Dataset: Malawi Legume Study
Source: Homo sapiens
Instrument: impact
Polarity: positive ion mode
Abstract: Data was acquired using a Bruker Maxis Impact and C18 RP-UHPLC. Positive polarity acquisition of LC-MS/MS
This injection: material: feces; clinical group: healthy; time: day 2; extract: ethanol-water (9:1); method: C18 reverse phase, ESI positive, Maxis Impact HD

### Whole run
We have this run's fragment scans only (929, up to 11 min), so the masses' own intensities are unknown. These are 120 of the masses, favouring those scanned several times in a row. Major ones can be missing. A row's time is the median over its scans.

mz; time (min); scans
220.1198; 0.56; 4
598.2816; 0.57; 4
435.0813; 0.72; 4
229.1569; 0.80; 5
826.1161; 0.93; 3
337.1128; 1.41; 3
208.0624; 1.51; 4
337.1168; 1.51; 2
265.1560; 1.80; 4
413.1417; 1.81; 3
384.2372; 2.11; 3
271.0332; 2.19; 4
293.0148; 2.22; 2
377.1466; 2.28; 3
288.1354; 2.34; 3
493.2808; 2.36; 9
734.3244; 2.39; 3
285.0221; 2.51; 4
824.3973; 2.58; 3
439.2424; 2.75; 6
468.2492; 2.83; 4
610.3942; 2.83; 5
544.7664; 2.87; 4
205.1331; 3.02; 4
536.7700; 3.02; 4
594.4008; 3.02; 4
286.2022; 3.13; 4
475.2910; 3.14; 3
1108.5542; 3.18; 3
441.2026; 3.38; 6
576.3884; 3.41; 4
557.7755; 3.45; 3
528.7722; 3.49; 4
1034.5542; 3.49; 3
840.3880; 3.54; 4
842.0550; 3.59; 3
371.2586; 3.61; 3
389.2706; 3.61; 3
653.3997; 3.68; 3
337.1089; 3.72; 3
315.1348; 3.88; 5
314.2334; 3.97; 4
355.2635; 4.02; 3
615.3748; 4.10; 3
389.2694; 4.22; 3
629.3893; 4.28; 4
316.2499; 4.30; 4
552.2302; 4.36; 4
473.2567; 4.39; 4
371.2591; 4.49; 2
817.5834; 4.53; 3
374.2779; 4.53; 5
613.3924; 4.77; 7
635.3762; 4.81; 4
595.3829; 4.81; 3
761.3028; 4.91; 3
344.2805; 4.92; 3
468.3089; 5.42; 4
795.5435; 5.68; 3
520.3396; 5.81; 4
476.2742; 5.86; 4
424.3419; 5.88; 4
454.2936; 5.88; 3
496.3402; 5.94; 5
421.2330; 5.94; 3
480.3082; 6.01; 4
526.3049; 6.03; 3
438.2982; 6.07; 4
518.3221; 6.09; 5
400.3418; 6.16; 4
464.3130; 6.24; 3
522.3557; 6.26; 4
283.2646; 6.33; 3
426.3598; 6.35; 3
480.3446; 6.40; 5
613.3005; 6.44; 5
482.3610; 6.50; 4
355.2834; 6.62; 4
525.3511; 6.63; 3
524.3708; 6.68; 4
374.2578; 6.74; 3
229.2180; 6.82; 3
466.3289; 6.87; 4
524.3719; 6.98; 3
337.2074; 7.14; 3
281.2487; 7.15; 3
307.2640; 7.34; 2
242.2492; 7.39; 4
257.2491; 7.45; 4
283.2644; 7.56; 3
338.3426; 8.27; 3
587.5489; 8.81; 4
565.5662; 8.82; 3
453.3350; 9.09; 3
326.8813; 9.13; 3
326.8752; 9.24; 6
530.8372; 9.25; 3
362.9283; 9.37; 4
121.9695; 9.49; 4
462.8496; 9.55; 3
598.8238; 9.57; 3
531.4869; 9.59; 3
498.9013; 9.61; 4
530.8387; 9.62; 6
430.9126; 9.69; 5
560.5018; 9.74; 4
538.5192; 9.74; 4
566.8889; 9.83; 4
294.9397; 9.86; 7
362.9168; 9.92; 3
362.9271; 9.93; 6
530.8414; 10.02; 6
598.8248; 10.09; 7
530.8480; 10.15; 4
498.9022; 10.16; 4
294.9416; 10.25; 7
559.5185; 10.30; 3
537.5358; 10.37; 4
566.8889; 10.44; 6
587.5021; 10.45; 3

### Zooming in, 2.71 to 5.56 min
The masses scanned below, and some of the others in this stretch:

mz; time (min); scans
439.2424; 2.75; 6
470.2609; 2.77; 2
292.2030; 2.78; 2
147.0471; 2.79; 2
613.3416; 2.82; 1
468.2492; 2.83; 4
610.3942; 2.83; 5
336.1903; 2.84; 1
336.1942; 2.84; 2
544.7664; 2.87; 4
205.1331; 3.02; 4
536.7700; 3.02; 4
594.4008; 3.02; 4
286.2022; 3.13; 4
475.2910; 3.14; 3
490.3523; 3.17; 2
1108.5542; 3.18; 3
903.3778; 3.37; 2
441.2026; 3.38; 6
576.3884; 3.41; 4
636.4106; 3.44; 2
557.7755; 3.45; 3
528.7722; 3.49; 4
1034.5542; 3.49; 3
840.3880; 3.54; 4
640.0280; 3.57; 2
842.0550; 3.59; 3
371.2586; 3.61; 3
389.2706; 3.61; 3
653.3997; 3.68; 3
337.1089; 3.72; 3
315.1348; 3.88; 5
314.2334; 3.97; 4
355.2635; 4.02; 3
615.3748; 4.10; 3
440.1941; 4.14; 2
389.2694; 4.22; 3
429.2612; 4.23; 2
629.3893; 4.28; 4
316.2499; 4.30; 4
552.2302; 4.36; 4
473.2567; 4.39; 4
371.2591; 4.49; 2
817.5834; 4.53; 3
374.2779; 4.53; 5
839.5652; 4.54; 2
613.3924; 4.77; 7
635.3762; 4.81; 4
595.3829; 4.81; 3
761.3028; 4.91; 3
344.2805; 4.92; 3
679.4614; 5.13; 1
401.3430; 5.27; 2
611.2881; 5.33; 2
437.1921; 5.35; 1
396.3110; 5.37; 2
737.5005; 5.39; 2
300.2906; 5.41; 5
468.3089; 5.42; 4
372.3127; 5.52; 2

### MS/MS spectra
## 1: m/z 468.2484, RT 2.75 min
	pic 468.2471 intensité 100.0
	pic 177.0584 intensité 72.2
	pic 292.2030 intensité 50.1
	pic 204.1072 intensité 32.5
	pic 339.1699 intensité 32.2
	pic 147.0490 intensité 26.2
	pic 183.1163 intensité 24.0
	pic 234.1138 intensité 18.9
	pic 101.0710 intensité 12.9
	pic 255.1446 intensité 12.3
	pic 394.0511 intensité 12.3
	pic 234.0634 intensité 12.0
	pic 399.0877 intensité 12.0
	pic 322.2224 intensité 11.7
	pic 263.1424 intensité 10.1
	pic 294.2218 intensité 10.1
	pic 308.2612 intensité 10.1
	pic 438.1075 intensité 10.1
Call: Ion formula probably C26H34N3O5+.

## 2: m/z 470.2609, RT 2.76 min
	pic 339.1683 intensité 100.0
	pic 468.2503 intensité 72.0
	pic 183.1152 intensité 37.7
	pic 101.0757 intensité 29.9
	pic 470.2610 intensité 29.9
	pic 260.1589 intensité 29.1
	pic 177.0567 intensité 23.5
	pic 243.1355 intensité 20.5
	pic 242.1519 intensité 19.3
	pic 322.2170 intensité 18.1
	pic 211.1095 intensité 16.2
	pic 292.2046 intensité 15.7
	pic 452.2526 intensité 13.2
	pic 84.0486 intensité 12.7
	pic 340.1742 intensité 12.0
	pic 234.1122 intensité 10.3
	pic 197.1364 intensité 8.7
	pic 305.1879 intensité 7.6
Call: Ion formula probably C21H36N5O7+. This scan alone may not settle the call. Estimated probability 0.78.
Annotated peaks:
211.1095 = C10H15N2O3+
234.1122 = C13H16NO3+
243.1355 = C11H19N2O4+
260.1589 = C11H22N3O4+
305.1879 = C17H25N2O3+ (C4H11N3O4 lost)
452.2526 = C21H34N5O6+ (H2O lost)
470.2610 = C21H36N5O7+ precursor

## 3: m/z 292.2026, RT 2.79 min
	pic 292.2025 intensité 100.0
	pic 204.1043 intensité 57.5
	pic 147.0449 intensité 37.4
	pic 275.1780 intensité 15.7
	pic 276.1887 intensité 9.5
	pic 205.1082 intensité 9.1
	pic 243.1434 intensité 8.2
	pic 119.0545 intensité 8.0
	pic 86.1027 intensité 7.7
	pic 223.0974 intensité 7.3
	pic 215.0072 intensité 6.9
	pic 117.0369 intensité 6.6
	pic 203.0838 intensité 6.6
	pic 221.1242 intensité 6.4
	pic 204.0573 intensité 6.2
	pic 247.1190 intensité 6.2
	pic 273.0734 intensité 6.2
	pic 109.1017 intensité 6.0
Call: Ion formula probably C16H26N3O2+. Possibly formed in the source.

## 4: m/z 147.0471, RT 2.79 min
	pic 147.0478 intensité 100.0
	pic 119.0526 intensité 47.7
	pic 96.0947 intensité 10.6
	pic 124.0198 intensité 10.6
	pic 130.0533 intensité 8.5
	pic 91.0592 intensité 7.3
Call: Ion formula probably C6H11O2S+. Estimated probability 0.78.
Annotated peaks:
119.0526 = C5H11OS+ (CO lost)
147.0478 = C6H11O2S+ precursor

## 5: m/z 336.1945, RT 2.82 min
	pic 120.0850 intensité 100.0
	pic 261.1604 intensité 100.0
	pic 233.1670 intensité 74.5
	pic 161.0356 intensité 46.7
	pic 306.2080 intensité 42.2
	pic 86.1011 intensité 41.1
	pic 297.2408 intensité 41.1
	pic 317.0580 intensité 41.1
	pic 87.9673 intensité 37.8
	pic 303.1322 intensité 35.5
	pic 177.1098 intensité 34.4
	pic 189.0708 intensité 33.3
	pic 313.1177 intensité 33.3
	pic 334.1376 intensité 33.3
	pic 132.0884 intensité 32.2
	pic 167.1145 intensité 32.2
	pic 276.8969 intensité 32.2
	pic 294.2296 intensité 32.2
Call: Ion formula probably C17H26N3O4+. This scan alone may not settle the call. Much of the strong signal is not assigned to this ion.

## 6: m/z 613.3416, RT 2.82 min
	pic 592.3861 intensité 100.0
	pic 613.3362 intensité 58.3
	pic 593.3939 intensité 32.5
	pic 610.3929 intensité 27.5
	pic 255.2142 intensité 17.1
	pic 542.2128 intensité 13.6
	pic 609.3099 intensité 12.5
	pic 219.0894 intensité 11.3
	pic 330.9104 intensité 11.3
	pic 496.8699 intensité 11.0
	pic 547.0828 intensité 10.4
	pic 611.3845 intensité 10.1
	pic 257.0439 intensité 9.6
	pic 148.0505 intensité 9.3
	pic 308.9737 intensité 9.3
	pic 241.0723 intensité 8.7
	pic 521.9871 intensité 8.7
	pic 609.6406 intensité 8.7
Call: Ion formula probably C26H54NaO14+. Another ion of the same compound would help confirm this. Much of the strong signal is not assigned to this ion.

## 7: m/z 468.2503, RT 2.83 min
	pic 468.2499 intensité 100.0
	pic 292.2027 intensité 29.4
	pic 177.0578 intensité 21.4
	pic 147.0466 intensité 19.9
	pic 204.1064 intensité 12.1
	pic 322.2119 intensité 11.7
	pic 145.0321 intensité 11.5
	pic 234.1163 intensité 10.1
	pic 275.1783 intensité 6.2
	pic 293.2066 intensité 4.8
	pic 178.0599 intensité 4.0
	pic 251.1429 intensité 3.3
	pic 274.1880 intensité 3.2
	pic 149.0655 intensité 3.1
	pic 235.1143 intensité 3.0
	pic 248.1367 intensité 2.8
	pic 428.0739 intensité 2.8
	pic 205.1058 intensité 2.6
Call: C26H34N3O5+; most likely C26H33N3O5 as [M+H]+. No structure assigned. Estimated probability 0.95.
Annotated peaks:
251.1429 = C18H19O+
275.1783 = C21H23+ (C5H11N3O5 lost)
292.2027 = C16H26N3O2+ (C10H8O3 lost)
322.2119 = C17H28N3O3+ (C9H6O2 lost)
468.2499 = C26H34N3O5+ precursor
Possible structures for C26H33N3O5 [M+H]+ (probability):
COc1cc(C=CC(=O)N(CCCCN)CCCNC(=O)C=Cc2ccc(O)cc2)ccc1O 8%
COc1cc(C=CC(=O)NCCCNCCCCNC(=O)C=Cc2ccc(O)cc2)ccc1O 6%
COc1cc(C=CC(=O)NCCCCNCCCNC(=O)C=Cc2ccc(O)cc2)ccc1O 6%
COc1cc(C=CC(=O)NCCCN(CCCCN)C(=O)C=Cc2ccc(O)cc2)ccc1O 3%
something else 77%

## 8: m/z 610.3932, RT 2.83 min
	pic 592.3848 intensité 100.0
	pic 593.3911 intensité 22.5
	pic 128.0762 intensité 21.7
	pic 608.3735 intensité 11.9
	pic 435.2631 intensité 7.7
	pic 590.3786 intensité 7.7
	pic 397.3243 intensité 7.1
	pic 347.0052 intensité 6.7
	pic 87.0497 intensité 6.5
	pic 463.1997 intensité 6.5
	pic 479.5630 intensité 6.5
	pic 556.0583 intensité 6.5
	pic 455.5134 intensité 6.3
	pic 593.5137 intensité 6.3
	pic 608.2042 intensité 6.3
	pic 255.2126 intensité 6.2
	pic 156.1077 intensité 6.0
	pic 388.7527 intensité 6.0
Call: Ion formula probably C33H56NO9+. Estimated probability 0.72. Likely class: Steroids and steroid derivatives. This scan alone may not settle the call.
Annotated peaks:
255.2126 = C19H27+
592.3848 = C33H54NO8+ (H2O lost)

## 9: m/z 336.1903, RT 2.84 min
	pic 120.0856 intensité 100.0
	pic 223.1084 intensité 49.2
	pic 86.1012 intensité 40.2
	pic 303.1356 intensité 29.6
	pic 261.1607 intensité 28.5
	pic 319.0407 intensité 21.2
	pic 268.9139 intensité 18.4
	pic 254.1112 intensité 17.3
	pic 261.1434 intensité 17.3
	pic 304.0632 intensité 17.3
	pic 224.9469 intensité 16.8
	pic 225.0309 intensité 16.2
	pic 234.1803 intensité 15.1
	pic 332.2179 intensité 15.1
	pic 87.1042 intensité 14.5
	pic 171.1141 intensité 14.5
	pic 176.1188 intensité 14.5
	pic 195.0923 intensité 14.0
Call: Ion formula probably C17H26N3O4+. This scan alone may not settle the call. Much of the strong signal is not assigned to this ion.

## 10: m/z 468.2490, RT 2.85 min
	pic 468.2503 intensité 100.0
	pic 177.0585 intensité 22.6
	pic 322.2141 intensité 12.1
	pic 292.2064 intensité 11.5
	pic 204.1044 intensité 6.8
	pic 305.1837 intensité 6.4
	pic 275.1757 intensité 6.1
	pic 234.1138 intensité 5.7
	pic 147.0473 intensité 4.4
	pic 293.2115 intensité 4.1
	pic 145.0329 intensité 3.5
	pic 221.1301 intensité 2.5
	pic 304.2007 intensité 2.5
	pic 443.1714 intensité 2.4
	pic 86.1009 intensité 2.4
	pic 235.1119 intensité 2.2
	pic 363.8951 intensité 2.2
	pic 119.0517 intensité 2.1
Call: C26H34N3O5+; most likely C26H33N3O5 as [M+H]+. No structure assigned. Estimated probability 0.86.
Annotated peaks:
221.1301 = C12H17N2O2+
234.1138 = C13H16NO3+
235.1119 = C17H15O+
275.1757 = C16H23N2O2+ (C10H11NO3 lost)
292.2064 = C21H26N+ (C5H8N2O5 lost)
304.2007 = C17H26N3O2+ (C9H8O3 lost)
305.1837 = C17H25N2O3+ (C9H9NO2 lost)
468.2503 = C26H34N3O5+ precursor
Possible structures for C26H33N3O5 [M+H]+ (probability):
COc1cc(C=CC(=O)NCCCCNCCCNC(=O)C=Cc2ccc(O)cc2)ccc1O 17%
COc1cc(C=CC(=O)NCCCNCCCCNC(=O)C=Cc2ccc(O)cc2)ccc1O 6%
something else 77%

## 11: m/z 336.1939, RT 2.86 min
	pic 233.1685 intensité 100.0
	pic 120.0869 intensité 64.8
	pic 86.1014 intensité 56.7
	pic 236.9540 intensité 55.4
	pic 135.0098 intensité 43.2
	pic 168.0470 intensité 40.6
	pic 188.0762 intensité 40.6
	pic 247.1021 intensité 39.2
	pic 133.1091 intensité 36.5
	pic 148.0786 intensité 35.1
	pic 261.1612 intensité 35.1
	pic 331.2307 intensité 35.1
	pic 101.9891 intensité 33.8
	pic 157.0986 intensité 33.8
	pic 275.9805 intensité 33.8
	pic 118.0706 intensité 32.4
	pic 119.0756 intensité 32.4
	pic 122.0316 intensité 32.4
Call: Ion formula probably C17H26N3O4+. This scan alone may not settle the call. Much of the strong signal is not assigned to this ion.

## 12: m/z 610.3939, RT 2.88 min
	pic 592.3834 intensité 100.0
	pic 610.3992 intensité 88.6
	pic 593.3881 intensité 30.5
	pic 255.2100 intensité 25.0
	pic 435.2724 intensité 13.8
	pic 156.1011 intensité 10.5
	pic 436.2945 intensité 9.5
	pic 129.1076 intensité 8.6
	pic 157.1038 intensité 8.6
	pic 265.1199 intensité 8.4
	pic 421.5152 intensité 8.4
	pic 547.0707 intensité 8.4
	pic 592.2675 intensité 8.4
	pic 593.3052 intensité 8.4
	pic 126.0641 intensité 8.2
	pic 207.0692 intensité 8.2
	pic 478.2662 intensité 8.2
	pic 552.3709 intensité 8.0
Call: Ion formula probably C33H56NO9+. This scan alone may not settle the call. Estimated probability 0.73.
Annotated peaks:
156.1011 = C8H14NO2+
255.2100 = C19H27+
435.2724 = C25H39O6+ (C8H17NO3 lost)
592.3834 = C33H54NO8+ (H2O lost)
610.3992 = C33H56NO9+ precursor

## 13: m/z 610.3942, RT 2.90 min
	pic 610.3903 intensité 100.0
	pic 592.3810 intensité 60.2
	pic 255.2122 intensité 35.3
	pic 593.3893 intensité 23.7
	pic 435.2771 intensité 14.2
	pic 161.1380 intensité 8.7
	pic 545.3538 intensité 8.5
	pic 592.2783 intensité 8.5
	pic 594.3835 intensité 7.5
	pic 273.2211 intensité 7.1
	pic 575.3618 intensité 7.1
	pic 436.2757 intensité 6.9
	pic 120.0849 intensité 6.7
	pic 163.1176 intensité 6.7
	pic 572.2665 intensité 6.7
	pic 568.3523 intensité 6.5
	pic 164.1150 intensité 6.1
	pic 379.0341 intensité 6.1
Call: Ion formula probably C33H56NO9+. Estimated probability 0.54.
Annotated peaks:
255.2122 = C19H27+
273.2211 = C19H29O+
435.2771 = C25H39O6+ (C8H17NO3 lost)
568.3523 = C30H50NO9+ (C3H6 lost)
575.3618 = C33H51O8+ (H2O + NH3 lost)
592.3810 = C33H54NO8+ (H2O lost)
610.3903 = C33H56NO9+ precursor
Possible structures for C33H55NO9 [M+H]+ (probability):
CC1C2C(CC3C4CCC5CC(O)CCC5(C)C4CCC32C)OC12NCC(COC1OC(CO)C(O)C(O)C1O)CC2O (in silico) 11%
something else 89%

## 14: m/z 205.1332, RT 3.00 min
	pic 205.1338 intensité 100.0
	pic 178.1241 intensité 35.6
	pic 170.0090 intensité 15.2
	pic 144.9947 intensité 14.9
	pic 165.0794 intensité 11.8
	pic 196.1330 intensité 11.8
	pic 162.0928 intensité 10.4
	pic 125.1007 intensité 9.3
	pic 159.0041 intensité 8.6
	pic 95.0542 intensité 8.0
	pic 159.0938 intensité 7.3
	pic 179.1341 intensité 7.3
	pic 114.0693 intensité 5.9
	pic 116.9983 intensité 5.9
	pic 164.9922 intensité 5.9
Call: Ion formula probably C12H17N2O+. This scan alone may not settle the call.

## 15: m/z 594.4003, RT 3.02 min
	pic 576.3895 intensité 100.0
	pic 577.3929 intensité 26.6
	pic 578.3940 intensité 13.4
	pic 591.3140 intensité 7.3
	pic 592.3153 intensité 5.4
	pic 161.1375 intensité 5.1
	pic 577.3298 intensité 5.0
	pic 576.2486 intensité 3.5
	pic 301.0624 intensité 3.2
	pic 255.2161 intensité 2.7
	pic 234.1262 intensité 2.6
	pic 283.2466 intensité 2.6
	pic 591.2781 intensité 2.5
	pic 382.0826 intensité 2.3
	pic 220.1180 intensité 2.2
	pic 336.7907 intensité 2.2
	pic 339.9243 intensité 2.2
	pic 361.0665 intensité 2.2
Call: Ion formula probably C33H56NO8+. This scan alone may not settle the call. Estimated probability 0.79.
Annotated peaks:
576.3895 = C33H54NO7+ (H2O lost)

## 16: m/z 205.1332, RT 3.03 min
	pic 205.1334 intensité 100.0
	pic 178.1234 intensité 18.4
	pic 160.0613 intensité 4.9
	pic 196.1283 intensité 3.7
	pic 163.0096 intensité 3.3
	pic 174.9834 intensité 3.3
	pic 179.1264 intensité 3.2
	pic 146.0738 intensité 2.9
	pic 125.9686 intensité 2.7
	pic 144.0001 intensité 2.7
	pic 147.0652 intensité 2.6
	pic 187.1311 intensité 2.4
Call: Ion formula probably C12H17N2O+. This scan alone may not settle the call.

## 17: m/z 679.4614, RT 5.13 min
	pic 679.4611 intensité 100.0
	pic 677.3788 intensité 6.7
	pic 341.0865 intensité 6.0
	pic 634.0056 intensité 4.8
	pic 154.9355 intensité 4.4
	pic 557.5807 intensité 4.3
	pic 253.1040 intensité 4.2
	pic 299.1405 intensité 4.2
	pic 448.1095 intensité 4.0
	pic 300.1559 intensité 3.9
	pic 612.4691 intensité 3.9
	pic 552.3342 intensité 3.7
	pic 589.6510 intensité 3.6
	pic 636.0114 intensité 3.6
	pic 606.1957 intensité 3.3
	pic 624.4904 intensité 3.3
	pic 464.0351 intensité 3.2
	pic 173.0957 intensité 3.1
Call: Ion formula probably C33H68NaO12+. Another ion of the same compound would help confirm this.

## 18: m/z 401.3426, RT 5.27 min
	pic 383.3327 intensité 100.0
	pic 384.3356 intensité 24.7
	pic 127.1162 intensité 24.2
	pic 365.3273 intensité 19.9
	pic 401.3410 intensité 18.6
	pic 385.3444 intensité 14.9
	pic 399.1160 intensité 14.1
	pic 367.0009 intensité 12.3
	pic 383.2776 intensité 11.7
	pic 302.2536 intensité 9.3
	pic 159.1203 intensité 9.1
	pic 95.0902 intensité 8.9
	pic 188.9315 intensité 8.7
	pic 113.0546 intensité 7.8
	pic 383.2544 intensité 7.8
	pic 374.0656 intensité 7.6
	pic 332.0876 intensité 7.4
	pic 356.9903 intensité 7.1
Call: The ion is C27H45O2+.

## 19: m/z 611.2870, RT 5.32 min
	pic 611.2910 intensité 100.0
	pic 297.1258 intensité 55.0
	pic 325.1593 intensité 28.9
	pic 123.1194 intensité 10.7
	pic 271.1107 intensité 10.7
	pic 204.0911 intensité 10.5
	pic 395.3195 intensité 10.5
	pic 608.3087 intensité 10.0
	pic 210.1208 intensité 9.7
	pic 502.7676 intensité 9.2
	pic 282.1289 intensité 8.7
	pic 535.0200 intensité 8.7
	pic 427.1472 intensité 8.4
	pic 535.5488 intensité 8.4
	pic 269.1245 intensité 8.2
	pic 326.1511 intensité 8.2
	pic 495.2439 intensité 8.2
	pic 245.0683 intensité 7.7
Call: Ion formula probably C35H39N4O6+. This scan alone may not settle the call. Estimated probability 0.81.
Annotated peaks:
269.1245 = C11H17N4O4+
271.1107 = C20H15O+
282.1289 = C21H16N+
325.1593 = C24H21O+
326.1511 = C18H20N3O3+
611.2910 = C35H39N4O6+ precursor

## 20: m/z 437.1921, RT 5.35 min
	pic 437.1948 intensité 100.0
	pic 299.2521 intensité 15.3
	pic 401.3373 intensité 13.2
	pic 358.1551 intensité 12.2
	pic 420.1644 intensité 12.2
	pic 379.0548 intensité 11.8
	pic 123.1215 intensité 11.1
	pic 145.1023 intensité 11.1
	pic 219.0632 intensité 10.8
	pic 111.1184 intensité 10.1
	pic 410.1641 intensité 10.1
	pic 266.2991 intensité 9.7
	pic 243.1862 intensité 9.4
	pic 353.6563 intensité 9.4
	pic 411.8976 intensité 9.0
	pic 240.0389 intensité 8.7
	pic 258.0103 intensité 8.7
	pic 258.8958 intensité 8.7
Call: Ion formula probably C24H30NaO6+. This scan alone may not settle the call.

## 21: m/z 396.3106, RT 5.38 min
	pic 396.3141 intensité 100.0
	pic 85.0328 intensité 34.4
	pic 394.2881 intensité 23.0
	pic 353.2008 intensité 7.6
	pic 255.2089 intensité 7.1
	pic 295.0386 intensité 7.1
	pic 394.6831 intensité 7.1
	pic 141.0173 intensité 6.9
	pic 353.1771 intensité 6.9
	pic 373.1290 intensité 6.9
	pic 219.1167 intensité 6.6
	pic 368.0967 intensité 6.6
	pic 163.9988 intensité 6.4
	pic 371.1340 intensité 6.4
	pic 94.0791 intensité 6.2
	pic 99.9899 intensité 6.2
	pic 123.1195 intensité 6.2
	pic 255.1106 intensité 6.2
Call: Ion formula probably C23H42NO4+.

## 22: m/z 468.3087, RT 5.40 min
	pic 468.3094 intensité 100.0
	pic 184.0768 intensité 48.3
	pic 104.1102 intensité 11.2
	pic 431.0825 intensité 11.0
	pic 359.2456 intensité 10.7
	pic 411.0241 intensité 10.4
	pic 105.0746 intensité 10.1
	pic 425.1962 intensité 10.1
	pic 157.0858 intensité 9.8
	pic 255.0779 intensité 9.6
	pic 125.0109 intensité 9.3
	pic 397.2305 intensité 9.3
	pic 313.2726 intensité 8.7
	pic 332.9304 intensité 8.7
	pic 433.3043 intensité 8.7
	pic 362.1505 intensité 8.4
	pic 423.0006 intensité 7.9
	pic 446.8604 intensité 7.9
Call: Ion formula probably C22H47NO7P+.

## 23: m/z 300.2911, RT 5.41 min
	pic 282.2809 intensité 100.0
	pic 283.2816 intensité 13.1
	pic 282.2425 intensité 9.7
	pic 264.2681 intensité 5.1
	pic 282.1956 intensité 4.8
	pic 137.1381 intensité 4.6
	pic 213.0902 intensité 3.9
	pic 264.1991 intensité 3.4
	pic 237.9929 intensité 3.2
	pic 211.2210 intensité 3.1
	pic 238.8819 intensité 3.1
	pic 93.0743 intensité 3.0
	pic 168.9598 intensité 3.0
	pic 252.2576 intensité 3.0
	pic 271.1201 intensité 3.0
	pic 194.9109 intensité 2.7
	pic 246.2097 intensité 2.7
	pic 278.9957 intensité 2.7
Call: C18H38NO2+; most likely C18H37NO2 as [M+H]+. No structure assigned. Estimated probability 0.90.
Annotated peaks:
264.2681 = C18H34N+ (2 H2O lost)
282.2809 = C18H36NO+ (H2O lost)

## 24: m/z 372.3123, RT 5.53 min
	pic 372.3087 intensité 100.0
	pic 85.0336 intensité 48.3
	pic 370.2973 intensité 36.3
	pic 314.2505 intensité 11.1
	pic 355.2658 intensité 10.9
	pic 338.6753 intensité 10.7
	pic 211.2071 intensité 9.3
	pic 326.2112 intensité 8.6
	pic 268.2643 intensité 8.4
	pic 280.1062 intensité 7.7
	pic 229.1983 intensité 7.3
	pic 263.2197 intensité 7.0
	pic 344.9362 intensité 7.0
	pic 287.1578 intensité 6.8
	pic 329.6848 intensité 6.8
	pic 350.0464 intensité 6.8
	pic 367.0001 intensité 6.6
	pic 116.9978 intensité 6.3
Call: The ion is C21H42NO4+. This scan alone may not settle the call.

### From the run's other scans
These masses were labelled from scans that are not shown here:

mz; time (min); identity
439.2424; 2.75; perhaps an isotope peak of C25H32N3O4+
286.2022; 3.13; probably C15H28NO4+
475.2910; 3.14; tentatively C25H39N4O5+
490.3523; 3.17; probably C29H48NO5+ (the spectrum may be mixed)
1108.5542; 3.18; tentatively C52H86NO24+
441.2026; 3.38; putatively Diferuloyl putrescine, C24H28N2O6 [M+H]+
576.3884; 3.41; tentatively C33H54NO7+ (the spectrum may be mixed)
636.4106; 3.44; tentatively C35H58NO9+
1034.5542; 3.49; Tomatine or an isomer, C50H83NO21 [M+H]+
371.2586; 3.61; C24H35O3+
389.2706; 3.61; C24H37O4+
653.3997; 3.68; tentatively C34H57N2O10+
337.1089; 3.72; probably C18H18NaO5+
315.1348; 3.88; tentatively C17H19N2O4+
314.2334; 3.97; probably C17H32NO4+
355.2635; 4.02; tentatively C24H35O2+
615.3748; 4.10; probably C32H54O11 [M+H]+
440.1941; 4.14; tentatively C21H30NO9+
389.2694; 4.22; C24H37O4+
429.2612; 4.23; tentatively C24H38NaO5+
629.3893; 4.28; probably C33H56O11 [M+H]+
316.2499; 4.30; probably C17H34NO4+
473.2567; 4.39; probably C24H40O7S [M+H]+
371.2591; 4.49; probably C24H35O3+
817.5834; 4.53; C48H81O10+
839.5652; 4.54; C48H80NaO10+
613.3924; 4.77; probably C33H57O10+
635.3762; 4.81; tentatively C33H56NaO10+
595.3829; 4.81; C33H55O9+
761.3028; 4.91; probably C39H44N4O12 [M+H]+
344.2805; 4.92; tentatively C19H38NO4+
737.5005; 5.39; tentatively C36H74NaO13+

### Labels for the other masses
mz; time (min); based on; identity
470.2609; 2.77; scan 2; tentatively C21H36N5O7+
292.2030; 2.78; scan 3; tentatively C16H26N3O2+
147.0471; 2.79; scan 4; tentatively C6H11O2S+
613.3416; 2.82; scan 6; tentatively C26H54NaO14+ (the spectrum may be mixed)
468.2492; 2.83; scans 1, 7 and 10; probably C26H33N3O5 [M+H]+
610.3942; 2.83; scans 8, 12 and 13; tentatively C33H56NO9+
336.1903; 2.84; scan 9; tentatively C17H26N3O4+ (the spectrum may be mixed)
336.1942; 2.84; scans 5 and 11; tentatively C17H26N3O4+ (the spectrum may be mixed)
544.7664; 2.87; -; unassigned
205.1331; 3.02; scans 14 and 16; tentatively C12H17N2O+
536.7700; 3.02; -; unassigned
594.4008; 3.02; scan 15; tentatively C33H56NO8+
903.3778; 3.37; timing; probably [2M+Na]+ of the molecule that gives 441.2026 (putatively Diferuloyl putrescine)
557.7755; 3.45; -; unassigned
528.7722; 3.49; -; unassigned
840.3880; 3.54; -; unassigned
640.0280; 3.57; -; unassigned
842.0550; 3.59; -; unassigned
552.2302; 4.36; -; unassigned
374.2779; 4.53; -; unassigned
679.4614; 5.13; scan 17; tentatively C33H68NaO12+
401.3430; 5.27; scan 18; probably C27H45O2+
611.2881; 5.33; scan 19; tentatively C35H39N4O6+
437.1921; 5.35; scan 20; tentatively C24H30NaO6+
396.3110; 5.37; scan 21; tentatively C23H42NO4+
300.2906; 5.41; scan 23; probably C18H37NO2 [M+H]+
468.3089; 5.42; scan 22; tentatively C22H47NO7P+
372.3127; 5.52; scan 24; probably C21H42NO4+

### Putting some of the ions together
- At 3.38 min, 2 masses probably come from one molecule, putatively Diferuloyl putrescine (C24H28N2O6): 441.2026 [M+H]+ and 903.3778 [2M+Na]+.